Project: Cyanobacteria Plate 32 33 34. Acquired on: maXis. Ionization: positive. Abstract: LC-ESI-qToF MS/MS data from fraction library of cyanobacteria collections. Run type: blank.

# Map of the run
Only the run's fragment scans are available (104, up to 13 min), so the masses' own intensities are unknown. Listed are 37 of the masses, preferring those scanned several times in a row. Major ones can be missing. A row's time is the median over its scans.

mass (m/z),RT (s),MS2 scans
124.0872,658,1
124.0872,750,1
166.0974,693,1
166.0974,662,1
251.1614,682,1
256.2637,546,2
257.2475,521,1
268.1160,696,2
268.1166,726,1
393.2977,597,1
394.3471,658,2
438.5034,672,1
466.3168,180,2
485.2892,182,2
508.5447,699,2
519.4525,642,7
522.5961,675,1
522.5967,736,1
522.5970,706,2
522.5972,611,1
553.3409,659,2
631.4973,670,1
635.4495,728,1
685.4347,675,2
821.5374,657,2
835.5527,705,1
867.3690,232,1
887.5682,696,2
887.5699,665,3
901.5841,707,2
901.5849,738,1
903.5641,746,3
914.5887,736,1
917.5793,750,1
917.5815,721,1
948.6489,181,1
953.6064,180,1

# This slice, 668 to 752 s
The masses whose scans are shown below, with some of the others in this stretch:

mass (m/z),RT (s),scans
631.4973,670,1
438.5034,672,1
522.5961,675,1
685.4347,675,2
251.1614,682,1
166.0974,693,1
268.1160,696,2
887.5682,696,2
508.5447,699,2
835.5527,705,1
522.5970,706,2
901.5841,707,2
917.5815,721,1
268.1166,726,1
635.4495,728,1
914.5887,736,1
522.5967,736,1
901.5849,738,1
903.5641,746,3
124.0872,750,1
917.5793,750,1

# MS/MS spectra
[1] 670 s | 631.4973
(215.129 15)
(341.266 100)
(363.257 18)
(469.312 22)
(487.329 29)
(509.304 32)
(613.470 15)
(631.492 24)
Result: Tentative composition C35H68NO8+. The selected precursor is its M+1 isotope peak.

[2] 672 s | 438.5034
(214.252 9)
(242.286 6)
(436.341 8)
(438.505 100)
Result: Composition C30H64N+; not identified further.
Candidates, with the chance of each: N-(12-methyltridecyl)hexadecan-1-amine, CCCCCCCCCCCCCCCCNCCCCCCCCCCCC(C)C as [M+H]+: 0.12 | Dimethyl-ditetradecylammonium, CCCCCCCCCCCCCC[N+](C)(C)CCCCCCCCCCCCCC as [M]+: 0.08 | 14-methyl-N-tetradecylpentadecan-1-amine, CCCCCCCCCCCCCCNCCCCCCCCCCCCCC(C)C as [M+H]+: 0.06 | not listed: 0.74
Assigned peaks: 214.252 C14H32N+ | 242.286 C16H36N+ | 438.505 C30H64N+ (precursor)

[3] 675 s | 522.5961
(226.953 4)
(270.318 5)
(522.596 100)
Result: Tentative composition C36H76N+. This scan alone may not settle the call.

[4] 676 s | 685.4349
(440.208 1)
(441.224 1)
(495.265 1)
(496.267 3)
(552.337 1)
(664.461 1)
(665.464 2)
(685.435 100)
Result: Tentative composition C42H63NaO4P+.

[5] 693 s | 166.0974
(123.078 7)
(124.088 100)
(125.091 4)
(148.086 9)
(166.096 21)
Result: Ion C8H12N3O+, likely [M+H]+ of C8H11N3O; structure open. Class: Organonitrogen compounds.
Candidates for C8H11N3O [M+H]+, with the chance of each: N-(4,6-dimethylpyrimidin-2-yl)acetamide, CC(=O)Nc1nc(C)cc(C)n1: 0.05 | N-(2,5-dimethylpyrimidin-4-yl)acetamide, CC(=O)Nc1nc(C)ncc1C (in silico): 0.05 | not listed: 0.90
Assigned peaks: 124.088 C6H10N3+ | 148.086 C8H10N3+ | 166.096 C8H12N3O+ (precursor)

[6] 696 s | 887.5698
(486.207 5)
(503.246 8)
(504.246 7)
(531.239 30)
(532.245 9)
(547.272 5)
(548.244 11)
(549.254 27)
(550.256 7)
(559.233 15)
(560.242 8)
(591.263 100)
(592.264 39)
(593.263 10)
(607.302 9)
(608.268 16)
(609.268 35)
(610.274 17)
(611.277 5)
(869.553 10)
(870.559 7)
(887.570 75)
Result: Tentative composition C55H75N4O6+. This scan alone may not settle the call.
Candidates for C55H74N4O6 [M+H]+, with the chance of each: Bacteriochlorophyll B, CC=C1c2cc3[nH]c4c(c3C)C(=O)C(C(=O)OC)c4c3nc(cc4[nH]c(cc(n2)C1C)c(C(C)=O)c4C)C(C)C3CCC(=O)OCC=C(C)CCCC(C)CCCC(C)CCCC(C)C: 0.21 | C=Cc1c2[nH]c(c1C)C=C1NC(=C3c4[nH]c(c(C)c4C(=O)C3C(=O)OC)C=c3[nH]c(c(C=O)c3CC)=C2)C(CCC(=O)OCC=C(C)CCCC(C)CCCC(C)CCCC(C)C)C1C: 0.04 | C=Cc1c(=CO)c2cc3nc(c4c5nc(cc6[nH]c(cc1[nH]2)c(C)c6CC)=C(C)C5=C(O)C4C(=O)OC)C(CCC(=O)OCC=C(C)CCCC(C)CCCC(C)CCCC(C)C)C3C: 0.03 | not listed: 0.72
Assigned peaks: 486.207 C33H28NO3+ | 504.246 C29H34N3O5+ | 531.239 C33H31N4O3+ | 547.272 C34H35N4O3+ | 548.244 C35H34NO5+ | 549.254 C35H35NO5+• | 559.233 C34H31N4O4+ | 560.242 C36H34NO5+ | 591.263 C35H35N4O5+ | 593.263 C36H37N2O6+ | 607.302 C39H43O6+ | 609.268 C35H37N4O6+ | 869.553 C55H73N4O5+ | 887.570 C55H75N4O6+ (precursor)

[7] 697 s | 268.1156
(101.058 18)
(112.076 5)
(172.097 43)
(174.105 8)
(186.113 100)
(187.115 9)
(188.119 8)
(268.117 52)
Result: Ion C11H19NNaO5+, likely [M+Na]+ of C11H19NO5; structure open.
Candidates for C11H19NO5 [M+Na]+, with the chance of each: CCC(=O)OCCN(CCOC(C)=O)C(C)=O (in silico): 0.11 | 2-[formyl(2-propanoyloxyethyl)amino]ethyl propanoate, CCC(=O)OCCN(C=O)CCOC(=O)CC: 0.09 | not listed: 0.80
Assigned peaks: 112.076 C6H10NO+ | 172.097 C8H14NO3+ | 186.113 C9H16NO3+ | 268.117 C11H19NNaO5+ (precursor)

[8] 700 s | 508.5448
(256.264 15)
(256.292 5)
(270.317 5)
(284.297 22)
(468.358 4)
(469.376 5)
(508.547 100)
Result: Ion C34H70NO+, likely [M+H]+ of C34H69NO; structure open. Class: Fatty Acyls.
Candidates for C34H69NO [M+H]+, with the chance of each: N-octadecylhexadecanamide, CCCCCCCCCCCCCCCCCCNC(=O)CCCCCCCCCCCCCCC: 0.46 | N-hexadecyloctadecanamide, CCCCCCCCCCCCCCCCCC(=O)NCCCCCCCCCCCCCCCC: 0.04 | CCCCCCCCCCCCCCCC(=O)NCCCCCCCCCCCCCCCC(C)C (in silico): 0.03 | not listed: 0.47
Assigned peaks: 256.264 C16H34NO+ | 270.317 C18H40N+ | 284.297 C18H38NO+ | 508.547 C34H70NO+ (precursor)

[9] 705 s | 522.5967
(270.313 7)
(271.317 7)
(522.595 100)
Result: Composition C36H76N+; not identified further. This scan alone may not settle the call.

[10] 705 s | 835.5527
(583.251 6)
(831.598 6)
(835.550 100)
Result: Tentative composition C45H80NaO12+. Another ion of the same compound would help confirm this.

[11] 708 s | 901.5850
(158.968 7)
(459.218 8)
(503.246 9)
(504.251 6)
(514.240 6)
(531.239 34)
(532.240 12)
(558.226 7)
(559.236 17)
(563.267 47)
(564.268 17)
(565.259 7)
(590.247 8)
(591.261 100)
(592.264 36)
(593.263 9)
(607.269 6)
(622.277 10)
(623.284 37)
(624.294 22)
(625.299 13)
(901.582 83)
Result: Tentative composition C56H77N4O6+. This scan alone may not settle the call.
Candidates for C56H76N4O6 [M+H]+, with the chance of each: C=CC1=C(C)C2=NC1=CC1=NC(=CC3=C(C)C4=C(O)C(OC)(C(=O)OC)C(=C5NC(=C2)C(C)C5CCC(=O)OCC=C(C)CCCC(C)CCCC(C)CCCC(C)C)C4=N3)C(CC)=C1C: 0.12 | not listed: 0.88
Assigned peaks: 514.240 C35H32NO3+ | 531.239 C33H31N4O3+ | 558.226 C36H32NO5+ | 559.236 C34H31N4O4+ | 563.267 C34H35N4O4+ | 565.259 C36H37O6+ | 591.261 C35H35N4O5+ | 622.277 C36H38N4O6+• | 623.284 C36H39N4O6+ | 624.294 C36H40N4O6+• | 625.299 C36H41N4O6+ | 901.582 C56H77N4O6+ (precursor)

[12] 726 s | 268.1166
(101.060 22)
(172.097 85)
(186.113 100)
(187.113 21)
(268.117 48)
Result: Ion C11H19NNaO5+, likely [M+Na]+ of C11H19NO5; structure open.
Candidates for C11H19NO5 [M+Na]+, with the chance of each: CCC(=O)OCCN(CCOC(C)=O)C(C)=O (in silico): 0.11 | 2-[formyl(2-propanoyloxyethyl)amino]ethyl propanoate, CCC(=O)OCCN(C=O)CCOC(=O)CC: 0.09 | not listed: 0.80
Assigned peaks: 101.060 C5H9O2+ | 172.097 C8H14NO3+ | 186.113 C9H16NO3+ | 268.117 C11H19NNaO5+ (precursor)

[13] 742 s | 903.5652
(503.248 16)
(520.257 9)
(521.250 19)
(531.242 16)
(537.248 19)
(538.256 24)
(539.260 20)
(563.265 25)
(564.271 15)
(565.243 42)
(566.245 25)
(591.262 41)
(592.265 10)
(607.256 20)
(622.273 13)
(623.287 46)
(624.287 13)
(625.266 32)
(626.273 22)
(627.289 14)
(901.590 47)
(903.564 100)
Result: Tentative composition C55H75N4O7+. This scan alone may not settle the call.
Candidates for C55H74N4O7 [M+H]+, with the chance of each: C=Cc1c(C)c2cc3nc(c4c5nc(cc6[nH]c(cc1[nH]2)c(C)c6CC)C(C)=C5C(=O)OC4(O)C(=O)OC)C(CCC(=O)OCC=C(C)CCCC(C)CCCC(C)CCCC(C)C)C3C: 0.14 | not listed: 0.86
Assigned peaks: 503.248 C25H35N4O7+ | 520.257 C33H34N3O3+ | 521.250 C31H37O7+ | 531.242 C35H33NO4+• | 537.248 C32H33N4O4+ | 539.260 C38H35O3+ | 563.265 C34H35N4O4+ | 565.243 C33H33N4O5+ | 591.262 C35H35N4O5+ | 607.256 C35H35N4O6+ | 623.287 C36H39N4O6+ | 625.266 C35H37N4O7+ | 626.273 C35H38N4O7+• | 627.289 C36H41N3O7+• | 903.564 C55H75N4O7+ (precursor)

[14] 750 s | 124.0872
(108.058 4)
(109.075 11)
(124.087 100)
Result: Composition C6H10N3+; not identified further. This scan alone may not settle the call.

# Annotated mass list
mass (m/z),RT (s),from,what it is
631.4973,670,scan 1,perhaps an isotope peak of C35H68NO8+
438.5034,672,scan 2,C30H64N+
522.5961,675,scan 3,tentatively C36H76N+
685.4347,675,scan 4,tentatively C42H63NaO4P+
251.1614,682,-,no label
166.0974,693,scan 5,probably C8H11N3O [M+H]+
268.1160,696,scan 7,probably C11H19NO5 [M+Na]+
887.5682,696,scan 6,tentatively C55H75N4O6+
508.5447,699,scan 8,probably C34H69NO [M+H]+
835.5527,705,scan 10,tentatively C45H80NaO12+
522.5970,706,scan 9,probably C36H76N+
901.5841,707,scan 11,tentatively C56H77N4O6+
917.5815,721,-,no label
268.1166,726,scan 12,probably C11H19NO5 [M+Na]+
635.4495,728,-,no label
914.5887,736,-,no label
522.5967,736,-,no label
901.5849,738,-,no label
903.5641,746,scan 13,tentatively C55H75N4O7+
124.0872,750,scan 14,probably C6H10N3+
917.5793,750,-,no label